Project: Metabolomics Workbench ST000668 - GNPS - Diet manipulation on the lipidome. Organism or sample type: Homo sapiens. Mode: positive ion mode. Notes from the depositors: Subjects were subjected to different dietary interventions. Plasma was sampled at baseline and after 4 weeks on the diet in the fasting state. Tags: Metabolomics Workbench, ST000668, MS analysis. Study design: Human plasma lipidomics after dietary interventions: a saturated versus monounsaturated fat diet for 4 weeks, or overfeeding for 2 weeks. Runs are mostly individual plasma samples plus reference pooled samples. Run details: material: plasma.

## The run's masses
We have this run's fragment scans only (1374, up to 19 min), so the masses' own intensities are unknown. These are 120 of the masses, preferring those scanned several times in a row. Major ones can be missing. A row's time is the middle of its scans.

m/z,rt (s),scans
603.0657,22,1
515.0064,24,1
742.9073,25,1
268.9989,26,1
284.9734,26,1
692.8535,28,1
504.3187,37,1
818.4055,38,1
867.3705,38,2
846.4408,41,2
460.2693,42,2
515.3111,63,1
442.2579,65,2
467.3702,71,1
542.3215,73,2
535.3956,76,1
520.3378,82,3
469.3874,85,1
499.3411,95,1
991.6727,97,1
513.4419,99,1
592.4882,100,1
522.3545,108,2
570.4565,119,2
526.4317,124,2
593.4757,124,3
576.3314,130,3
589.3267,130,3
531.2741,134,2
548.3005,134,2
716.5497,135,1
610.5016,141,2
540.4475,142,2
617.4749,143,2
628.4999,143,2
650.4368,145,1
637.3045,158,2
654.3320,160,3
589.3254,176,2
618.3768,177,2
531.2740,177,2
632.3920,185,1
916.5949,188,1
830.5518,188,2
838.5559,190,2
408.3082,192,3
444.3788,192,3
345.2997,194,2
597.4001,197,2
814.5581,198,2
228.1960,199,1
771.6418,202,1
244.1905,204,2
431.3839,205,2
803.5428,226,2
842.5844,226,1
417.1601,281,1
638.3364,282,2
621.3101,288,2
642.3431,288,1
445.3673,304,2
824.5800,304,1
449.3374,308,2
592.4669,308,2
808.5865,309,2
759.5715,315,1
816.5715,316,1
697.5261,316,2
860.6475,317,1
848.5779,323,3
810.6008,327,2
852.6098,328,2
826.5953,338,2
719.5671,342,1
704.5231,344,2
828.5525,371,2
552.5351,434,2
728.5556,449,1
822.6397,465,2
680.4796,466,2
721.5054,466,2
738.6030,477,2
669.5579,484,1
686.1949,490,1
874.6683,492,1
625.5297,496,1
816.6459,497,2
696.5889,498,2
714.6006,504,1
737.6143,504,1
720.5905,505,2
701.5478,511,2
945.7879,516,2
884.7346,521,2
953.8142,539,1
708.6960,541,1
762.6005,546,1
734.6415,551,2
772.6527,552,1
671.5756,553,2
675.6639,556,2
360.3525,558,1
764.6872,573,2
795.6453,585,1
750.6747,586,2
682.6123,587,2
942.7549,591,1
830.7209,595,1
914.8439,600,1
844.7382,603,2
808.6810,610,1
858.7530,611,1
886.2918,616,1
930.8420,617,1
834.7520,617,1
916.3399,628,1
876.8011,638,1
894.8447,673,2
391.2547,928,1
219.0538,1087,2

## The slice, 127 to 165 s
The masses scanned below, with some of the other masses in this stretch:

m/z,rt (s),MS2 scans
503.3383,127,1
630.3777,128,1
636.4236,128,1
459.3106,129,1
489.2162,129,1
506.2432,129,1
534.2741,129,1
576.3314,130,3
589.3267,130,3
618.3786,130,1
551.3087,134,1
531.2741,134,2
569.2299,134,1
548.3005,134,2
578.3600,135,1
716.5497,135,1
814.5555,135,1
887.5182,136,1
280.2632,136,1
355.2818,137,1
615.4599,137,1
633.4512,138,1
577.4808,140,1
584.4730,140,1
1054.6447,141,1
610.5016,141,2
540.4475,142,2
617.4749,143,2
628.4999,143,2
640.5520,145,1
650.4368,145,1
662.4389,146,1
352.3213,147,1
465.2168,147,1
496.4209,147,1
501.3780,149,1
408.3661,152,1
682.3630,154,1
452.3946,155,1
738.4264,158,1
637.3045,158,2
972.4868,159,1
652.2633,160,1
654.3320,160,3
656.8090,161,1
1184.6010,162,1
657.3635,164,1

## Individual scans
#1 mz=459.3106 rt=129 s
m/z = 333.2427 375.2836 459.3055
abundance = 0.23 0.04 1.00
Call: Best ion formula, uncertain: C23H48KO6+. This ion alone may not settle the call.

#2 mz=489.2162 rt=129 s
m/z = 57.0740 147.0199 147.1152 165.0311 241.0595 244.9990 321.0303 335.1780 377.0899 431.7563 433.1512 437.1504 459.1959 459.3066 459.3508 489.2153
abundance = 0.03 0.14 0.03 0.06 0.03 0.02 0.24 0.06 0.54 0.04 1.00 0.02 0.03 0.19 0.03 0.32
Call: Best ion formula, uncertain: C23H39O7P2+. This ion alone may not settle the call.
Fragment ions: 489.2153 C23H39O7P2+ precursor; 433.1512 C19H31O7P2+ loss of C4H8; 377.0899 C15H23O7P2+ loss of C8H16; 335.1780 C19H28O3P+ loss of C4H11O4P; 321.0303 C11H15O7P2+ loss of C12H24; 165.0311 C5H10O4P+; 147.0199 C5H8O3P+

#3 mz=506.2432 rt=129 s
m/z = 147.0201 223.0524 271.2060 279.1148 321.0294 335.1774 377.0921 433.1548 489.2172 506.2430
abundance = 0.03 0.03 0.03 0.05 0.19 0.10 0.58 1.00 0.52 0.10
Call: C23H42NO7P2+; most likely C23H38O7P2 as [M+NH4]+. No structure assigned.
Fragment ions: 506.2430 C23H42NO7P2+ precursor; 489.2172 C23H39O7P2+ loss of NH3; 433.1548 C19H31O7P2+ loss of C4H11N; 377.0921 C15H23O7P2+ loss of C8H19N; 335.1774 C19H28O3P+; 321.0294 C11H15O7P2+ loss of C12H27N; 279.1148 C15H20O3P+
Structure candidates for C23H38O7P2 [M+NH4]+, most likely first: CC(C)(C)c1cc(C(C)(C)C)c(OP2OCC3(CO2)COP(=O)(O)OC3)c(C(C)(C)C)c1 (in silico) (18%); none of these (82%)

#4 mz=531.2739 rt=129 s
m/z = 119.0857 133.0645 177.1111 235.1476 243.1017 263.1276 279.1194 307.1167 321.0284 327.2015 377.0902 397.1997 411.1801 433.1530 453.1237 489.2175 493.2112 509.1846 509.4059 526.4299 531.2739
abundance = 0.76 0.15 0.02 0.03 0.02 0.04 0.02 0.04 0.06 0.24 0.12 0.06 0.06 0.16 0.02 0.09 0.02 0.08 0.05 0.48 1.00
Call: Best ion formula, uncertain: C33H39O6+. This ion alone may not settle the call.

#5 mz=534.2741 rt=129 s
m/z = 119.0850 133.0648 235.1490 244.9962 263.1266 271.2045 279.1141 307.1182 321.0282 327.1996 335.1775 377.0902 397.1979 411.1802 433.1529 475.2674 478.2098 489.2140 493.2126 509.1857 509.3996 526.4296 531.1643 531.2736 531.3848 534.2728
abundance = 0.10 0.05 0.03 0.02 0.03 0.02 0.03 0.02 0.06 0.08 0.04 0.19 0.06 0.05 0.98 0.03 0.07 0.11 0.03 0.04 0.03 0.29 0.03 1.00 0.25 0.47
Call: Losses from the precursor: C2H7N to 489.2140. By mass alone: 119.0850 C9H11+.

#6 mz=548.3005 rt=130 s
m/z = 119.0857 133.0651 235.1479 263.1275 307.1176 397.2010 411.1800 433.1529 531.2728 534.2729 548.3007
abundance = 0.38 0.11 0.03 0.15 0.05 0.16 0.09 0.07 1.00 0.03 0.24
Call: C33H42NO6+; most likely C33H38O6 as [M+NH4]+. No structure assigned.
Fragment ions: 548.3007 C33H42NO6+ precursor; 531.2728 C33H39O6+ loss of NH3; 411.1800 C24H27O6+ loss of C9H15N; 397.2010 C24H29O5+ loss of C9H13NO; 307.1176 C16H19O6+; 263.1275 C15H19O4+; 133.0651 C9H9O+; 119.0857 C9H11+

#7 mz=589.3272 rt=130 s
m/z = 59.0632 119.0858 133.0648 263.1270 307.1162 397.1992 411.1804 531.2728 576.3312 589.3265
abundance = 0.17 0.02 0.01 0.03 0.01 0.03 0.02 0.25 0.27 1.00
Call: Best ion formula, uncertain: C35H45N2O6+. This ion alone may not settle the call.

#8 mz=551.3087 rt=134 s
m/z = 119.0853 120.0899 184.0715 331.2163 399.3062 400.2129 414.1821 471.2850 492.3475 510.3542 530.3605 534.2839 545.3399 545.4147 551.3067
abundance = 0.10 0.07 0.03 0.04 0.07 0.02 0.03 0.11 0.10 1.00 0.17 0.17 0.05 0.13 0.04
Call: Losses from the precursor: NH3 to 534.2839. By mass alone: 119.0853 C9H11+.

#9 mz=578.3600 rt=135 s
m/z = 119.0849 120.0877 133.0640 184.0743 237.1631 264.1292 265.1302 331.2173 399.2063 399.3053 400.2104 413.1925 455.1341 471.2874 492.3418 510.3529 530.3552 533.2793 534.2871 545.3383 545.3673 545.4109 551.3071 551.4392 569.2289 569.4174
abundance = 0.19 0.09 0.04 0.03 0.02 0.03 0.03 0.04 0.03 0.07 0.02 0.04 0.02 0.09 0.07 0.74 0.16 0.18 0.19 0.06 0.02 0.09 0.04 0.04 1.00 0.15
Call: Losses from the precursor: CH4S to 530.3552. By mass alone: 119.0849 C9H11+.

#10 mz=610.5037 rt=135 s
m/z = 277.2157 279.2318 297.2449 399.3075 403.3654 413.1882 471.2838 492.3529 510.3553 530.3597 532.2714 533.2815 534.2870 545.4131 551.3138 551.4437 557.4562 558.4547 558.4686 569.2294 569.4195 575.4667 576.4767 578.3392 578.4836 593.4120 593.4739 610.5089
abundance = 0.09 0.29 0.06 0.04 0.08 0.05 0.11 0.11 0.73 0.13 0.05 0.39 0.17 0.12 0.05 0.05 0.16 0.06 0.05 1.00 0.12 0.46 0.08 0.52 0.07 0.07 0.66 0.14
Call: Best ion formula, uncertain: C36H68NO6+. Some main peaks are unassigned, so the spectrum may be mixed.

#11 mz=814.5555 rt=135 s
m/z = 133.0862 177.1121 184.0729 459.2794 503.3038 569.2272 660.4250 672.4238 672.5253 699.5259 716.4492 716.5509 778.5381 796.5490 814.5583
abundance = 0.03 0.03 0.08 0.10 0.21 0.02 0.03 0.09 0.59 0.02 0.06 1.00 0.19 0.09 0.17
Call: Tentatively the lipid PS 36:0 (C42H82NO10P, [M+Na]+).
Fragment ions: 814.5583 C42H82NNaO10P+ precursor; 796.5490 C42H80NNaO9P+ loss of H2O; 716.5509 C38H80NNaO7P+ loss of C4H2O3; 716.4492 C35H68NNaO10P+ loss of C7H14; 672.5253 C36H76NNaO6P+ loss of C6H6O4; 672.4238 C33H64NNaO9P+ loss of C9H18O

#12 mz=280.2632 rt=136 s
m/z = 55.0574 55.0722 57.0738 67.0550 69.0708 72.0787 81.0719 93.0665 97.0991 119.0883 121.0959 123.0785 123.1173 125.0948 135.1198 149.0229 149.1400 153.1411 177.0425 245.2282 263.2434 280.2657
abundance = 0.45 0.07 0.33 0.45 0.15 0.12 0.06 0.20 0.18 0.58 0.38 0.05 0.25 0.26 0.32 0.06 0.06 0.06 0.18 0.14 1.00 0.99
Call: Composition C18H34NO+; not identified further. Some main peaks are unassigned, so the spectrum may be mixed.

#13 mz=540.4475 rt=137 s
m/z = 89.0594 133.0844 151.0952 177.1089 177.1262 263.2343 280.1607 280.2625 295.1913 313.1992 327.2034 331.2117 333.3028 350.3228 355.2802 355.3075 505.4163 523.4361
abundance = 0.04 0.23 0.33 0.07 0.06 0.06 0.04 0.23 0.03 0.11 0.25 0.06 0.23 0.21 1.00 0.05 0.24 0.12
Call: Best ion formula, uncertain: C28H62NO8+. A better scan would help confirm this.

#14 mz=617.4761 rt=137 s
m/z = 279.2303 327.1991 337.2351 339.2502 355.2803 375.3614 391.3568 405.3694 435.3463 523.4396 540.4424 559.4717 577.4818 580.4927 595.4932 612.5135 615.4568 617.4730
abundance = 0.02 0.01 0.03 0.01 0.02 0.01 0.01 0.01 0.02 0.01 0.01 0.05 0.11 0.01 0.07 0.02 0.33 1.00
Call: Composition C36H66NaO6+; not identified further. This ion alone may not settle the call.

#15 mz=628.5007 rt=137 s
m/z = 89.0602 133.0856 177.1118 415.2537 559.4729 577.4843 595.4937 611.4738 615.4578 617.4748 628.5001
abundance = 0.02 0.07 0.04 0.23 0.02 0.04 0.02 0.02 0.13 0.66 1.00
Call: C32H70NO10+; most likely C32H66O10 as [M+NH4]+. No structure assigned.

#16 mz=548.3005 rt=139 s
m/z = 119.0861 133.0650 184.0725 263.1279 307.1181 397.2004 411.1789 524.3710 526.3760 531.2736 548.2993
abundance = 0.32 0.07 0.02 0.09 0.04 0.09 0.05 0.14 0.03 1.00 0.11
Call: C33H42NO6+; most likely C33H38O6 as [M+NH4]+. No structure assigned.
Fragment ions: 548.2993 C33H42NO6+ precursor; 531.2736 C33H39O6+ loss of NH3; 411.1789 C24H27O6+ loss of C9H15N; 397.2004 C24H29O5+ loss of C9H13NO; 263.1279 C15H19O4+; 133.0650 C9H9O+; 119.0861 C9H11+

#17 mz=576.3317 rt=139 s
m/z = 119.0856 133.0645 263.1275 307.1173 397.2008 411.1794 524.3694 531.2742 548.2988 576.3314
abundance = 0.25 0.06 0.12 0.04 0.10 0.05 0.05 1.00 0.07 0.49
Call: Losses from the precursor: C2H7N to 531.2742. By mass alone: 119.0856 C9H11+. Ranked ion formulas (unconfirmed): C35H46NO6+ 0.17.

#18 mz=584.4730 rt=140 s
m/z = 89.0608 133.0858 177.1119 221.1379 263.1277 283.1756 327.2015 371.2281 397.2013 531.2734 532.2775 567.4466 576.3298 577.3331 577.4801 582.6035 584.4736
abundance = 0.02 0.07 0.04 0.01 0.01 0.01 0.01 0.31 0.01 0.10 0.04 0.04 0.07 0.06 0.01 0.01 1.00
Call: C30H66NO9+; most likely C30H62O9 as [M+NH4]+. No structure assigned.
Fragment ions: 584.4736 C30H66NO9+ precursor; 567.4466 C30H63O9+ loss of NH3; 371.2281 C16H35O9+; 177.1119 C8H17O4+; 133.0858 C6H13O3+; 89.0608 C4H9O2+
Structure candidates for C30H62O9 [M+NH4]+, most likely first: CCCCCCCCCCCCCCOCCOCCOCCOCCOCCOCCOCCOCCO (43%); CCCCCCCCCCCCC(C)OCCOCCOCCOCCOCCOCCOCCOCCO (in silico) (5%); none of these (52%)

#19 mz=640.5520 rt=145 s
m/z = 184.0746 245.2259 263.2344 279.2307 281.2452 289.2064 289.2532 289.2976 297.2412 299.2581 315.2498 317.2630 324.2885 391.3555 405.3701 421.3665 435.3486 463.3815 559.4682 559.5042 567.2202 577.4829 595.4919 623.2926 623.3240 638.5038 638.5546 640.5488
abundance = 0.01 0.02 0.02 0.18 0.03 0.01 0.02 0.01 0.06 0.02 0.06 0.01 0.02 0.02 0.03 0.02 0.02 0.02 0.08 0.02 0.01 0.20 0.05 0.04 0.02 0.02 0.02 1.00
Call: Losses from the precursor: C2H7N to 595.4919. Ranked ion formulas (unconfirmed): C38H74NO6+ 0.65. Under C38H74NO6+: fragments: 595.4919 C36H67O6+, 577.4829 C36H65O5+, 559.5042 C37H67O3+, 559.4682 C36H63O4+, 421.3665 C27H49O3+, 405.3701 C27H49O2+, 391.3555 C26H47O2+, 324.2885 C20H38NO2+, 299.2581 C18H35O3+, 297.2412 C18H33O3+, 289.2532 C20H33O+, 281.2452 C18H33O2+, 279.2307 C18H31O2+, 245.2259 C18H29+, 184.0746 C12H10NO+.

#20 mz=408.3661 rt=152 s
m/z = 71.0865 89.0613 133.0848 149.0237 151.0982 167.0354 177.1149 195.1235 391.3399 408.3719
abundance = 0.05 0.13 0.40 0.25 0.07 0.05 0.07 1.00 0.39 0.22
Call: C22H50NO5+; most likely C22H46O5 as [M+NH4]+. No structure assigned. Class: Organooxygen compounds.
Fragment ions: 408.3719 C22H50NO5+ precursor; 391.3399 C22H47O5+ loss of NH3; 195.1235 C8H19O5+; 71.0865 C5H11+
Structure candidates for C22H46O5 [M+NH4]+, most likely first: 2-[2-[2-(2-tetradecoxyethoxy)ethoxy]ethoxy]ethanol, CCCCCCCCCCCCCCOCCOCCOCCOCCO (50%); none of these (50%)

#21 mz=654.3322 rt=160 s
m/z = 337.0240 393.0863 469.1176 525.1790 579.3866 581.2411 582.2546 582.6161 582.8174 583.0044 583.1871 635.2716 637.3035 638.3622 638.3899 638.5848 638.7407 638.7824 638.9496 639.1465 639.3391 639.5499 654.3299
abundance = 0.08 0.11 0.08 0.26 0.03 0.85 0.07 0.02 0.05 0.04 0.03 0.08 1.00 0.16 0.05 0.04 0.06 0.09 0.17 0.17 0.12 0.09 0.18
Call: Best ion formula, uncertain: C33H54NO8P2+. The call may need more than this one scan.
Fragment ions: 654.3299 C33H54NO8P2+ precursor; 637.3035 C33H51O8P2+ loss of NH3; 581.2411 C29H43O8P2+ loss of C4H11N; 525.1790 C25H35O8P2+ loss of C8H19N; 469.1176 C21H27O8P2+ loss of C12H27N; 393.0863 C15H23O8P2+
Structure candidates for C33H50O8P2 [M+NH4]+, most likely first: CC(C)(C)c1ccc(OP2(=O)OCC3(CO2)COP(=O)(Oc2ccc(C(C)(C)C)cc2C(C)(C)C)OC3)c(C(C)(C)C)c1 (34%); none of these (66%)

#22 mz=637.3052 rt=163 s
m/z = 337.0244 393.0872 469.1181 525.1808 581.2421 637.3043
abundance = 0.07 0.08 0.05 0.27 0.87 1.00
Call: Best ion formula, uncertain: C33H51O8P2+. This ion alone may not settle the call.
Fragment ions: 637.3043 C33H51O8P2+ precursor; 581.2421 C29H43O8P2+ loss of C4H8; 525.1808 C25H35O8P2+ loss of C8H16; 469.1181 C21H27O8P2+ loss of C12H24; 393.0872 C15H23O8P2+

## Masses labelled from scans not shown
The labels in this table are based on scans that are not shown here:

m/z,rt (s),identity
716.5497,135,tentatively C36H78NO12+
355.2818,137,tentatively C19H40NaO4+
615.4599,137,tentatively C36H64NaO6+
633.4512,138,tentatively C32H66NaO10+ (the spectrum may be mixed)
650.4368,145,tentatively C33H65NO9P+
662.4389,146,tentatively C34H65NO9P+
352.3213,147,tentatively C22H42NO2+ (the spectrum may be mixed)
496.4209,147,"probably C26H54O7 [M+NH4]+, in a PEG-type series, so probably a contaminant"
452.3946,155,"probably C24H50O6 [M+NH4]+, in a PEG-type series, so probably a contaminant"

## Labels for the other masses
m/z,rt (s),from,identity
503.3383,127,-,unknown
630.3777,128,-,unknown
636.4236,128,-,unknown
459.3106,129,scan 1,tentatively C23H48KO6+
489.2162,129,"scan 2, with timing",probably [M+H]+ of the molecule that gives 506.2432 (C23H38O7P2)
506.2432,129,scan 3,probably C23H38O7P2 [M+NH4]+
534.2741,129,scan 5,unknown
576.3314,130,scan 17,unknown
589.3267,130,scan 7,tentatively C35H45N2O6+
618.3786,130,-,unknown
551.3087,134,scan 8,unknown
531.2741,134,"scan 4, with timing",probably [M+H]+ of the molecule that gives 548.3005 (C33H38O6)
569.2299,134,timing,probably [M+K]+ of the molecule that gives 548.3005 (C33H38O6)
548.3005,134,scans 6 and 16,probably C33H38O6 [M+NH4]+
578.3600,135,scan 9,unknown
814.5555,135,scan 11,"tentatively PS 36:0, C42H82NO10P [M+Na]+"
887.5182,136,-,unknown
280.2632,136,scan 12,probably C18H34NO+ (the spectrum may be mixed)
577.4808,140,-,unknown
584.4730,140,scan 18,"probably C30H62O9 [M+NH4]+, in a PEG-type series, so probably a contaminant"
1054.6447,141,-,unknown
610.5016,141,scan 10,tentatively C36H68NO6+ (the spectrum may be mixed)
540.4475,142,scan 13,"tentatively C28H62NO8+, in a PEG-type series, so probably a contaminant"
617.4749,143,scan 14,probably C36H66NaO6+
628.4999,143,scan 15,"probably C32H66O10 [M+NH4]+, in a PEG-type series, so probably a contaminant"
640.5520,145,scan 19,unknown
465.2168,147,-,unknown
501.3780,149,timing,"probably [M+Na]+ of the molecule that gives 496.4209 (C26H54O7), in a PEG-type series, so probably a contaminant"
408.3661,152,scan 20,"probably C22H46O5 [M+NH4]+, in a PEG-type series, so probably a contaminant"
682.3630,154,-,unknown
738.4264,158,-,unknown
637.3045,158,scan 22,tentatively C33H51O8P2+
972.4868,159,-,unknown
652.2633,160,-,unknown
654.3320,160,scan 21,tentatively C33H54NO8P2+
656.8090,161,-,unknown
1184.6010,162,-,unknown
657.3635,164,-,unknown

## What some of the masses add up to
- At 129 s, 2 masses probably come from one molecule, C23H38O7P2: 506.2432 [M+NH4]+ and 489.2162 [M+H]+.
- At 134 s, 3 masses probably come from one molecule, C33H38O6: 548.3005 [M+NH4]+, 531.2741 [M+H]+ and 569.2299 [M+K]+.
- At 147 s, 2 masses probably come from one molecule, C26H54O7, in a PEG-type series, so probably a contaminant: 496.4209 [M+NH4]+ and 501.3780 [M+Na]+.